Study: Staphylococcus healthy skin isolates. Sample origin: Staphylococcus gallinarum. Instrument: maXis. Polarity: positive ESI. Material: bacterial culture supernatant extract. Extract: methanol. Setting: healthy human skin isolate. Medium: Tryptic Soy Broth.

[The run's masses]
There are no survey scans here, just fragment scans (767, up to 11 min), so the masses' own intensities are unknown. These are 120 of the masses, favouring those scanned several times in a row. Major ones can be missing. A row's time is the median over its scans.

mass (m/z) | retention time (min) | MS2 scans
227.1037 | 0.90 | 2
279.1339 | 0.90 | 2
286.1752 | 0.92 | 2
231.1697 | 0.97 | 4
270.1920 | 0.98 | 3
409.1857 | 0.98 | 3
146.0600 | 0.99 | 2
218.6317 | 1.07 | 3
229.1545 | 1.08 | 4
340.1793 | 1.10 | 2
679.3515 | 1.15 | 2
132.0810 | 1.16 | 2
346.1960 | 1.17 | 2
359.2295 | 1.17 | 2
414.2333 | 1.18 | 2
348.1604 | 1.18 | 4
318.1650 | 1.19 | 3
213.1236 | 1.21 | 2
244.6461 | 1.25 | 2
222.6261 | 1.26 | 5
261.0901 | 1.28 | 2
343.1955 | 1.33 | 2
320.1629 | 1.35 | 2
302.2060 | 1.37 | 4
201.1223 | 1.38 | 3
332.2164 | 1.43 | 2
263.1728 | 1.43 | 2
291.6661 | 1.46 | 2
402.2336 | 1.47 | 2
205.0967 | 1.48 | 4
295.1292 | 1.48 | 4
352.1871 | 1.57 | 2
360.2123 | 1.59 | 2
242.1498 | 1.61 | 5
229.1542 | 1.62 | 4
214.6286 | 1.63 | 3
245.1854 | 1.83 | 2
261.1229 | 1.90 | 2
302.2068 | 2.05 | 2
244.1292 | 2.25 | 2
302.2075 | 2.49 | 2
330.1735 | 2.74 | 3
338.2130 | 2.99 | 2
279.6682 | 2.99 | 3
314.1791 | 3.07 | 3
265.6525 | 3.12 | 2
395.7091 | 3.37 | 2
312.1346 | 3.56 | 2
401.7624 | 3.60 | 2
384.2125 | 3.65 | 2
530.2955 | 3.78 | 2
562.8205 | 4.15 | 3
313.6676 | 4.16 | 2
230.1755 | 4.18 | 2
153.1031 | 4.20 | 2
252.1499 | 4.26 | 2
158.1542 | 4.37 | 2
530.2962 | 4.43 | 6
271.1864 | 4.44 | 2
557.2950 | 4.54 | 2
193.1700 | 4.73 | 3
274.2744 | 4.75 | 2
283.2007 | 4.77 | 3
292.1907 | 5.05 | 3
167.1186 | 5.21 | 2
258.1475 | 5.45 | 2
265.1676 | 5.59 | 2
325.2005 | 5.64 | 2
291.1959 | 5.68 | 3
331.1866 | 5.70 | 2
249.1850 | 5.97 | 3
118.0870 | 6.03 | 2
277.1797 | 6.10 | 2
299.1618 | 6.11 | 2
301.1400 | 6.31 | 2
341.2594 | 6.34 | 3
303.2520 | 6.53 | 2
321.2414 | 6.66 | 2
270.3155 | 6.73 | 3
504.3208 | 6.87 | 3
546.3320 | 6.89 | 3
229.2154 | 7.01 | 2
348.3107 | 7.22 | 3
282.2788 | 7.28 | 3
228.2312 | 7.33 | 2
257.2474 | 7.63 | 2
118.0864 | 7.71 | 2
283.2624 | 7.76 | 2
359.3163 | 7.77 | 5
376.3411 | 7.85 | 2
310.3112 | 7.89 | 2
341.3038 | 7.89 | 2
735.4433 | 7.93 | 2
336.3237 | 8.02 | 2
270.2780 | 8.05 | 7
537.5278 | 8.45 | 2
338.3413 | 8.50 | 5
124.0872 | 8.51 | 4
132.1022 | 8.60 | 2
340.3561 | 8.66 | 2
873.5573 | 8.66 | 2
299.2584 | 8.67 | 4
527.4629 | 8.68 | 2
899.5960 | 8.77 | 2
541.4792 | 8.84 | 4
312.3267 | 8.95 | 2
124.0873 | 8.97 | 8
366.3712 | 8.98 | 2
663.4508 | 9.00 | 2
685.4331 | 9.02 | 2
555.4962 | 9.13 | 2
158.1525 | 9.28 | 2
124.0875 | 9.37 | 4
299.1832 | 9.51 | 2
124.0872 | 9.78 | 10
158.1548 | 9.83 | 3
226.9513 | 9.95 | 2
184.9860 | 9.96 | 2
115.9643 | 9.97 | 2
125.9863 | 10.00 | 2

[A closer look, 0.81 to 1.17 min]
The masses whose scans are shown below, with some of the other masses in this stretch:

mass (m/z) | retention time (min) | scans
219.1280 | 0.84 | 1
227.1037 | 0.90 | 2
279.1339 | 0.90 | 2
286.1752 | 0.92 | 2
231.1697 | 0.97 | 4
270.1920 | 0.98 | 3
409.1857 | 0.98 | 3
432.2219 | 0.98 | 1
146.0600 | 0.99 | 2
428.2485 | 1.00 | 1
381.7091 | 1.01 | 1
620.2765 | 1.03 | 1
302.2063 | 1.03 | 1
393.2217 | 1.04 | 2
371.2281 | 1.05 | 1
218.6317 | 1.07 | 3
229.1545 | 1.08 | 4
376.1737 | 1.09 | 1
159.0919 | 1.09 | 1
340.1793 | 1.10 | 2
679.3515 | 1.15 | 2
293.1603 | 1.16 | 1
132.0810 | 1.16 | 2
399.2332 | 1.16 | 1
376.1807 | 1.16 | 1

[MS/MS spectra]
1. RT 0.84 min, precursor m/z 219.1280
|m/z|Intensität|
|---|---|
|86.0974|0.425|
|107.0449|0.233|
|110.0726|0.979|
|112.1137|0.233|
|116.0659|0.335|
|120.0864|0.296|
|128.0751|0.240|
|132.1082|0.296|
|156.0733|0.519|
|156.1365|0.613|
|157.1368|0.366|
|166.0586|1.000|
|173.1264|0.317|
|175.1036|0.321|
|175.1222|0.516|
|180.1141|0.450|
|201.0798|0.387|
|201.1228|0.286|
By mass alone: 112.1137 C7H14N+, 86.0974 C5H12N+.

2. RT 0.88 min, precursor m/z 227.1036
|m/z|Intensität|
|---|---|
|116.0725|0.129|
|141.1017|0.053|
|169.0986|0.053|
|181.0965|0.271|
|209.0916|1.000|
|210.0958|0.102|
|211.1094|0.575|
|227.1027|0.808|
Tentative composition C10H15N2O4+.
Possible structures for C10H14N2O4 [M+H]+ (probability): Cyclo(Pro-Glu), O=C(O)CCC1NC(=O)C2CCCN2C1=O: 0.35 | something else: 0.65
Annotated peaks: 141.1017 C7H13N2O+ loss of C3H2O3 | 169.0986 C8H13N2O2+ loss of C2H2O2 | 181.0965 C9H13N2O2+ loss of CH2O2 | 209.0916 C10H13N2O3+ loss of H2O | 227.1027 precursor

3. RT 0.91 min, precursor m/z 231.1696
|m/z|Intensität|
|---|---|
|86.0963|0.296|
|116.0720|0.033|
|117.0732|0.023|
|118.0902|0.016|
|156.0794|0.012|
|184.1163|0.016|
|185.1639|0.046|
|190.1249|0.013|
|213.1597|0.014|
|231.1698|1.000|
Ion C11H23N2O3+, likely [M+H]+ of C11H22N2O3; structure open. A better scan would help confirm this.
Annotated peaks: 86.0963 C5H12N+ | 116.0720 C5H10NO2+ | 185.1639 C10H21N2O+ loss of CH2O2 | 213.1597 C11H21N2O2+ loss of H2O | 231.1698 precursor

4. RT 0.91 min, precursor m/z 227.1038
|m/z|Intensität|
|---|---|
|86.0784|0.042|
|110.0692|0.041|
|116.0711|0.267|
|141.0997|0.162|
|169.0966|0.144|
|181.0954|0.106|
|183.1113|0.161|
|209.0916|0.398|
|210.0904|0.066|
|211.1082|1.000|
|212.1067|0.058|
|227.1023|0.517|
Tentative composition C10H15N2O4+.

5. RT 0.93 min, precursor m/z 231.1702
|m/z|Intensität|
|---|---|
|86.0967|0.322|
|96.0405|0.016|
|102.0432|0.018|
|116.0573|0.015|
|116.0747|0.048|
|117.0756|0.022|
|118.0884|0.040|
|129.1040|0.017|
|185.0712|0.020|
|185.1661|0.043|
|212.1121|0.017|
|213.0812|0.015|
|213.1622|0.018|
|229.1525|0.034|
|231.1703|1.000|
Ion C11H23N2O3+, likely [M+H]+ of C11H22N2O3; structure open. Likely class: Carboxylic acids and derivatives. A better scan would help confirm this.
Annotated peaks: 86.0967 C5H12N+ | 185.1661 C10H21N2O+ loss of CH2O2 | 231.1703 precursor

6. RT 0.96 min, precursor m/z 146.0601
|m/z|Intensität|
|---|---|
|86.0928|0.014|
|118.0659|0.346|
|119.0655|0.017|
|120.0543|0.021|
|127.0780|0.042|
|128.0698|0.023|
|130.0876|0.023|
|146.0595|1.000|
Composition C9H8NO+; not identified further. A better scan would help confirm this.
Annotated peaks: 118.0659 C8H8N+ loss of CO | 146.0595 precursor

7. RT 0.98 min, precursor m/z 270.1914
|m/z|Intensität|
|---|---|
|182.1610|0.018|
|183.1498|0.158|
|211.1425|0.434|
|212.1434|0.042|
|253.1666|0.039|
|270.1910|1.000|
Tentatively cyclo(L-Leu-Arg), CC(C)CC1NC(=O)C(CCCNC(=N)N)NC1=O or a related isomer (C12H23N5O2, [M+H]+). Likely class: Carboxylic acids and derivatives.
Possible structures for C12H23N5O2 [M+H]+ (probability): cyclo(L-Leu-Arg), CC(C)CC1NC(=O)C(CCCNC(=N)N)NC1=O: 0.36 | CCC(C)C1NC(=O)C(CCCNC(=N)N)NC1=O (in silico): 0.08 | something else: 0.56
Annotated peaks: 183.1498 C10H19N2O+ loss of C2H5N3O | 253.1666 C12H21N4O2+ loss of NH3 | 270.1910 precursor

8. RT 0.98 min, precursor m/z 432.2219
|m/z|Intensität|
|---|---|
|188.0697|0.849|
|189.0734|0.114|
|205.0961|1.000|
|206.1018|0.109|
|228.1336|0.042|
Tentatively CC(C)CC(NC(=O)C(N)CC(N)=O)C(=O)NC(Cc1c[nH]c2ccccc12)C(=O)O or a related isomer (C21H29N5O5, [M+H]+).
Possible structures for C21H29N5O5 [M+H]+ (probability): CC(C)CC(NC(=O)C(N)CC(N)=O)C(=O)NC(Cc1c[nH]c2ccccc12)C(=O)O: 0.23 | CCC(C)C(NC(=O)C(N)CC(N)=O)C(=O)NC(Cc1c[nH]c2ccccc12)C(=O)O: 0.07 | something else: 0.70
Annotated peaks: 188.0697 C11H10NO2+ | 205.0961 C11H13N2O2+ | 228.1336 C10H18N3O3+

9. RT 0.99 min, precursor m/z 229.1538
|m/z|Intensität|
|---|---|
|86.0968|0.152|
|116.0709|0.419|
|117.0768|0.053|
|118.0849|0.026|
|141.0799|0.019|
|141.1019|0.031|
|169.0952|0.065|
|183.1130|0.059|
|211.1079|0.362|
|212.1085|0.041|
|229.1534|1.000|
Ion C11H21N2O3+, likely [M+H]+ of C11H20N2O3; structure open.
Annotated peaks: 86.0968 C5H12N+ | 116.0709 C5H10NO2+ | 118.0849 C5H12NO2+ | 141.1019 C7H13N2O+ loss of C4H8O2 | 169.0952 C8H13N2O2+ loss of C3H8O | 183.1130 C9H15N2O2+ loss of C2H6O | 229.1534 precursor

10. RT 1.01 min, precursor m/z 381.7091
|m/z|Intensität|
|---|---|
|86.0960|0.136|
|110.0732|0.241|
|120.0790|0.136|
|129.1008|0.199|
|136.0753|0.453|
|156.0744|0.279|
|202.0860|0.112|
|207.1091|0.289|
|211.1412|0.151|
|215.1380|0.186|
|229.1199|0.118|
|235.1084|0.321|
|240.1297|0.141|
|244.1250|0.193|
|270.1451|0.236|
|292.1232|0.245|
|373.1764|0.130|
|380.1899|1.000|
By mass alone: 86.0960 C5H12N+.

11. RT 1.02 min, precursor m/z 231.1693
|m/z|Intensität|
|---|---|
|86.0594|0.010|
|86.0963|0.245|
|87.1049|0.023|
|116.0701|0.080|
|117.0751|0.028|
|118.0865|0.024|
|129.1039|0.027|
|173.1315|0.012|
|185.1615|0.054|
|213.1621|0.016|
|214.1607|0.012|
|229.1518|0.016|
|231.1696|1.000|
Ion C11H23N2O3+, likely [M+H]+ of C11H22N2O3; structure open.
Annotated peaks: 86.0594 C4H8NO+ | 86.0963 C5H12N+ | 116.0701 C5H10NO2+ | 118.0865 C5H12NO2+ | 129.1039 C6H13N2O+ | 231.1696 precursor

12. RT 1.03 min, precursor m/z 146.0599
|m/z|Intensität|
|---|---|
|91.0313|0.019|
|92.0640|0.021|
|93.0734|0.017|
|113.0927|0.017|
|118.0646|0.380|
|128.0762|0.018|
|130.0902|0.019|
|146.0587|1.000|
Composition C9H8NO+; not identified further. A better scan would help confirm this.
Annotated peaks: 118.0646 C8H8N+ loss of CO | 146.0587 precursor

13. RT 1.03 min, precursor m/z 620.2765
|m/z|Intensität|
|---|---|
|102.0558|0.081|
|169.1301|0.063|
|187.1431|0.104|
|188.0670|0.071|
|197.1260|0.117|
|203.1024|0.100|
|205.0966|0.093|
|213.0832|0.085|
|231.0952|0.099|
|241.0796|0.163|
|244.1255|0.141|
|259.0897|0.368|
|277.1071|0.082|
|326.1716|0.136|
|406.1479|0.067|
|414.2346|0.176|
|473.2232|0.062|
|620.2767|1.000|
Ion C25H42N5O13+, likely [M+H]+ of C25H41N5O13; structure open.
Annotated peaks: 102.0558 C4H8NO2+ | 187.1431 C9H19N2O2+ | 188.0670 C6H10N3O4+ | 203.1024 C8H15N2O4+ | 205.0966 C11H13N2O2+ | 213.0832 C4H13N4O6+ | 244.1255 C5H18N5O6+ | 406.1479 C15H24N3O10+ | 620.2767 precursor

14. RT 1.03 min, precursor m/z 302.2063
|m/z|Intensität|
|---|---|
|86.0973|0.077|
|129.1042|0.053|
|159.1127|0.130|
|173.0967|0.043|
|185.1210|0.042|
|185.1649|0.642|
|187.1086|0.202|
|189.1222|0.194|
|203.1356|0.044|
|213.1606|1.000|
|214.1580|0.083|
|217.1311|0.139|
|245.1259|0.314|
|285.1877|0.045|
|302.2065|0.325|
Tentative composition C14H28N3O4+.
Annotated peaks: 86.0973 C5H12N+ | 159.1127 C7H15N2O2+ | 173.0967 C12H13O+ | 185.1649 C10H21N2O+ | 187.1086 C8H15N2O3+ | 189.1222 C8H17N2O3+ | 213.1606 C11H21N2O2+ loss of C3H7NO2 | 302.2065 precursor

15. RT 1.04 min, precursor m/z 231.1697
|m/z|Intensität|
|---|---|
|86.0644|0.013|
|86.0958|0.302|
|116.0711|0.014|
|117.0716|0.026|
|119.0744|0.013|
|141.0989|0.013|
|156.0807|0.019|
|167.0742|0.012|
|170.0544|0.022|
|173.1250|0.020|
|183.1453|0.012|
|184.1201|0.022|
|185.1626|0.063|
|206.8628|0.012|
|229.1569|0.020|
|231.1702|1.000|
Ion C11H23N2O3+, likely [M+H]+ of C11H22N2O3; structure open.
Possible structures for C11H22N2O3 [M+H]+ (probability): H-Ile-Val-OH, CCC(C)C(N)C(=O)NC(C(=O)O)C(C)C: 0.10 | Leucylvaline, CC(C)CC(N)C(=O)NC(C(=O)O)C(C)C: 0.07 | something else: 0.83
Annotated peaks: 86.0958 C5H12N+ | 116.0711 C5H10NO2+ | 117.0716 C9H9+ | 185.1626 C10H21N2O+ loss of CH2O2 | 231.1702 precursor

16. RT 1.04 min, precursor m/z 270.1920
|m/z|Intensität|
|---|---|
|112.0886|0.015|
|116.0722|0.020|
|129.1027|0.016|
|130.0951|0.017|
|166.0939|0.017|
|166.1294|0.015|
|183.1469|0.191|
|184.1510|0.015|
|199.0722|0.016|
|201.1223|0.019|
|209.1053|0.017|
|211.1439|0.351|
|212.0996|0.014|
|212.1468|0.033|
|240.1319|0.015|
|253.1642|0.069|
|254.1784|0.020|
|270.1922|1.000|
Ion C12H24N5O2+, likely [M+H]+ of C12H23N5O2; structure open. Likely class: Carboxylic acids and derivatives.
Possible structures for C12H23N5O2 [M+H]+ (probability): cyclo(L-Leu-Arg), CC(C)CC1NC(=O)C(CCCNC(=N)N)NC1=O: 0.36 | CCC(C)C1NC(=O)C(CCCNC(=N)N)NC1=O (in silico): 0.08 | something else: 0.56
Annotated peaks: 116.0722 C5H10NO2+ | 129.1027 C6H13N2O+ | 211.1439 C11H19N2O2+ loss of CH5N3 | 253.1642 C12H21N4O2+ loss of NH3 | 270.1922 precursor

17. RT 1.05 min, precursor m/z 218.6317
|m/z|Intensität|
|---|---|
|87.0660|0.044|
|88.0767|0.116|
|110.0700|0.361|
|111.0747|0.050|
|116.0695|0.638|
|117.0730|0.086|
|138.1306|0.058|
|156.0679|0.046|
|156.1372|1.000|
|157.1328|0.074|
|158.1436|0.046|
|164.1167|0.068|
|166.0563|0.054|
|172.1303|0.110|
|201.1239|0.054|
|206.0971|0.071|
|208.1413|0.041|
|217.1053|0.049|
No confident match or formula.

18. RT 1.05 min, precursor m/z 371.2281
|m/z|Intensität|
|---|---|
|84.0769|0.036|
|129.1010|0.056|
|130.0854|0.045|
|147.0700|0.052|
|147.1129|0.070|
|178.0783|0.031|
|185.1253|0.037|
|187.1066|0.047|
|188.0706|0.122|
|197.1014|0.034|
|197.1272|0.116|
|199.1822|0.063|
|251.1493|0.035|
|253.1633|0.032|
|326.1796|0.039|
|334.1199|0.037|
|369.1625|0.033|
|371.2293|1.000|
Tentative composition C17H31N4O5+. A better scan would help confirm this.
Annotated peaks: 129.1010 C6H13N2O+ | 130.0854 C6H12NO2+ | 147.1129 C6H15N2O2+ | 187.1066 C8H15N2O3+ | 188.0706 C11H10NO2+ | 197.1014 C8H13N4O2+ | 197.1272 C10H17N2O2+ | 199.1822 C11H23N2O+ | 251.1493 C12H19N4O2+ | 371.2293 precursor

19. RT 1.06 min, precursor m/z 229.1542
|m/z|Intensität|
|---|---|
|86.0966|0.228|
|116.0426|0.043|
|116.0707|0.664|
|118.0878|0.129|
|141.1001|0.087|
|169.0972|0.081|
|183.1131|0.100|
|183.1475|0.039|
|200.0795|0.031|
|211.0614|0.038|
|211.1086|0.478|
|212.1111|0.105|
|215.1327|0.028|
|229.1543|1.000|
Tentative composition C11H21N2O3+. Likely class: Carboxylic acids and derivatives.
Possible structures for C11H20N2O3 [M+H]+ (probability): H-Ile-Pro-OH, CCC(C)C(N)C(=O)N1CCCC1C(=O)O: 0.12 | Leucylproline, CC(C)CC(N)C(=O)N1CCCC1C(=O)O: 0.11 | something else: 0.77
Annotated peaks: 86.0966 C5H12N+ | 116.0707 C5H10NO2+ | 118.0878 C5H12NO2+ | 141.1001 C7H13N2O+ loss of C4H8O2 | 169.0972 C8H13N2O2+ loss of C3H8O | 183.1131 C9H15N2O2+ loss of C2H6O | 183.1475 C10H19N2O+ loss of CH2O2 | 229.1543 precursor

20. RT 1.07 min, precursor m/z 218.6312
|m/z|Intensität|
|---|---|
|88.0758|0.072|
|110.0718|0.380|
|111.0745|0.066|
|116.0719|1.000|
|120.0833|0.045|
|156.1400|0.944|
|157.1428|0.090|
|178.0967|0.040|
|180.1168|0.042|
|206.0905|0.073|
No confident match or formula.

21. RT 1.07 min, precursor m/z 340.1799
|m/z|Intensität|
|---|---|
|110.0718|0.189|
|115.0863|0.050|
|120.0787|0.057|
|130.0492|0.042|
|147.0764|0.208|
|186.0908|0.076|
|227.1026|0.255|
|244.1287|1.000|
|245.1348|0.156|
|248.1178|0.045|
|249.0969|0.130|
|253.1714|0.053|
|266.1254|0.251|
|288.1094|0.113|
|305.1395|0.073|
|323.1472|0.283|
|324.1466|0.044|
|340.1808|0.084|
Tentatively Alogliptin, Cn1c(=O)cc(N2CCCC(N)C2)n(Cc2ccccc2C#N)c1=O or a related isomer (C18H21N5O2, [M+H]+). A better scan would help confirm this.
Possible structures for C18H21N5O2 [M+H]+ (probability): Alogliptin, Cn1c(=O)cc(N2CCCC(N)C2)n(Cc2ccccc2C#N)c1=O: 0.26 | something else: 0.74
Annotated peaks: 110.0718 C5H8N3+ | 115.0863 C5H11N2O+ | 186.0908 C12H12NO+ | 248.1178 C16H14N3+ loss of C2H8N2O2 | 253.1714 C17H21N2+ loss of CHN3O2 | 266.1254 C16H16N3O+ loss of C2H6N2O | 305.1395 C18H17N4O+ loss of H2O + NH3 | 323.1472 C18H19N4O2+ loss of NH3 | 324.1466 C17H18N5O2+ loss of CH4

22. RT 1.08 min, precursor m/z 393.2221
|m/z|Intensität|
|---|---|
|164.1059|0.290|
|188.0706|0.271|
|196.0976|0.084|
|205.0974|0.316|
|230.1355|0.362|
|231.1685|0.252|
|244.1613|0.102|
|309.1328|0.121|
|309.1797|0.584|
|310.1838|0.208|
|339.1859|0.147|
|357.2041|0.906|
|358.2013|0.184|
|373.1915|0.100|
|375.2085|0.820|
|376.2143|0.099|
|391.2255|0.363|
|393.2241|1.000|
Tentative composition C17H33N2O8+.
Annotated peaks: 164.1059 C10H14NO+ | 188.0706 C11H10NO2+ | 196.0976 C10H14NO3+ | 205.0974 C11H13N2O2+ | 231.1685 C11H23N2O3+ | 309.1797 C16H25N2O4+ | 357.2041 C17H29N2O6+ loss of 2 H2O | 375.2085 C17H31N2O7+ loss of H2O | 393.2241 precursor

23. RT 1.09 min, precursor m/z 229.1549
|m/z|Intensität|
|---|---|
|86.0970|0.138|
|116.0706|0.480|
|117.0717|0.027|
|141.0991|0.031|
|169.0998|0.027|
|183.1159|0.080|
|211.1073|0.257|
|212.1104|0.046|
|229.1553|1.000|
Tentative composition C11H21N2O3+.
Possible structures for C11H20N2O3 [M+H]+ (probability): H-Ile-Pro-OH, CCC(C)C(N)C(=O)N1CCCC1C(=O)O: 0.13 | Leucylproline, CC(C)CC(N)C(=O)N1CCCC1C(=O)O: 0.11 | something else: 0.76
Annotated peaks: 86.0970 C5H12N+ | 116.0706 C5H10NO2+ | 229.1553 precursor

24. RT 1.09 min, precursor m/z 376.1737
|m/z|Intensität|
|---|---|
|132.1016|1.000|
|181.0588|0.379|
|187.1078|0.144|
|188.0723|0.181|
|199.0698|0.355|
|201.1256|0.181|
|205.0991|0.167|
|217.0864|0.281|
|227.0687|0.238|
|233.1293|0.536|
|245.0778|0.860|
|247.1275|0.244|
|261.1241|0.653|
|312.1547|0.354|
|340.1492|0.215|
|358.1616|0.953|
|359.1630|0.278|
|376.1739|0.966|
Mass differences fit H2O to 358.1616.

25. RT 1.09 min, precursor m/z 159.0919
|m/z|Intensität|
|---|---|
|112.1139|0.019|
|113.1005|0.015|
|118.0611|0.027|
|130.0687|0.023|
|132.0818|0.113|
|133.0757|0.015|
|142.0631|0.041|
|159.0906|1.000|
Ion C10H11N2+, likely [M+H]+ of C10H10N2; structure open.
Possible structures for C10H10N2 [M+H]+ (probability): 1,2,3,4-tetrahydropyrrolo[2,3-b]indole, c1ccc2c3c([nH]c2c1)NCC3: 0.14 | something else: 0.86
Annotated peaks: 132.0818 C9H10N+ loss of HCN | 133.0757 C8H9N2+ loss of C2H2 | 142.0631 C10H8N+ loss of NH3 | 159.0906 precursor

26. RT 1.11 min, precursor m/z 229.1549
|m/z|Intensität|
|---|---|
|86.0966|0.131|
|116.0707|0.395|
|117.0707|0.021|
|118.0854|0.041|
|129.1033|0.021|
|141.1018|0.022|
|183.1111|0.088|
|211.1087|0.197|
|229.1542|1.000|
Tentative composition C11H21N2O3+.
Possible structures for C11H20N2O3 [M+H]+ (probability): H-Ile-Pro-OH, CCC(C)C(N)C(=O)N1CCCC1C(=O)O: 0.13 | Leucylproline, CC(C)CC(N)C(=O)N1CCCC1C(=O)O: 0.11 | something else: 0.76
Annotated peaks: 86.0966 C5H12N+ | 116.0707 C5H10NO2+ | 117.0707 C9H9+ | 118.0854 C5H12NO2+ | 129.1033 C6H13N2O+ | 141.1018 C7H13N2O+ loss of C4H8O2 | 183.1111 C9H15N2O2+ loss of C2H6O | 229.1542 precursor

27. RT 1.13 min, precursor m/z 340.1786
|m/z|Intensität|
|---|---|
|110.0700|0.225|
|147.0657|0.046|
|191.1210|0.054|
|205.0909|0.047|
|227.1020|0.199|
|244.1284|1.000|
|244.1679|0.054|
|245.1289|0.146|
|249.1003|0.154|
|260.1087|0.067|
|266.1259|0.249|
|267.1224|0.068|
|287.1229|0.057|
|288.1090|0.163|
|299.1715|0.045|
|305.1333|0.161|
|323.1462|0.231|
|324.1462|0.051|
Tentative composition C18H22N5O2+. A better scan would help confirm this. Some main peaks are unassigned, so the spectrum may be mixed.

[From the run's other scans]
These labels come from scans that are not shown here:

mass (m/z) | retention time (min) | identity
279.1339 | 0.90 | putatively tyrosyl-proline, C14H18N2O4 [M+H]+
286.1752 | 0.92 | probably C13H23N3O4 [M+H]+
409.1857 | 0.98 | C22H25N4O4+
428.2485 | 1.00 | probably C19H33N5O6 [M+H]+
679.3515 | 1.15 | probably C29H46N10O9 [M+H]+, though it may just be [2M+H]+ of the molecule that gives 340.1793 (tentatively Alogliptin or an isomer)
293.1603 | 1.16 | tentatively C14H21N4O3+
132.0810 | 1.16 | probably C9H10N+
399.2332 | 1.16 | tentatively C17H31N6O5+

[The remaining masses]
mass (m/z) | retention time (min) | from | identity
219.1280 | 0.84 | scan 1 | unassigned
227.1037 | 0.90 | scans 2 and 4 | tentatively C10H15N2O4+
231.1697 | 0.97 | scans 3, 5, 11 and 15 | probably C11H22N2O3 [M+H]+
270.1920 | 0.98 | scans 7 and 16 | tentatively cyclo(L-Leu-Arg) or an isomer, C12H23N5O2 [M+H]+
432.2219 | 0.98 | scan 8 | tentatively CC(C)CC(NC(=O)C(N)CC(N)=O)C(=O)NC(Cc1c[nH]c2ccccc12)C(=O)O or an isomer, C21H29N5O5 [M+H]+
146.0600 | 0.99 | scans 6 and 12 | probably C9H8NO+
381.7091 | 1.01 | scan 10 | unassigned
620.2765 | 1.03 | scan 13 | probably C25H41N5O13 [M+H]+
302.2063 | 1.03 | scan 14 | tentatively C14H28N3O4+
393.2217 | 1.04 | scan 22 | tentatively C17H33N2O8+
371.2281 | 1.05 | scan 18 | tentatively C17H31N4O5+
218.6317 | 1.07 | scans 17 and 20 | unassigned
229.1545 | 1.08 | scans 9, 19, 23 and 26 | probably C11H20N2O3 [M+H]+
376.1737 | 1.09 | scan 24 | unassigned
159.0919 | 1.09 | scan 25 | probably C10H10N2 [M+H]+
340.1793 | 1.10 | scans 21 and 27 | tentatively Alogliptin or an isomer, C18H21N5O2 [M+H]+
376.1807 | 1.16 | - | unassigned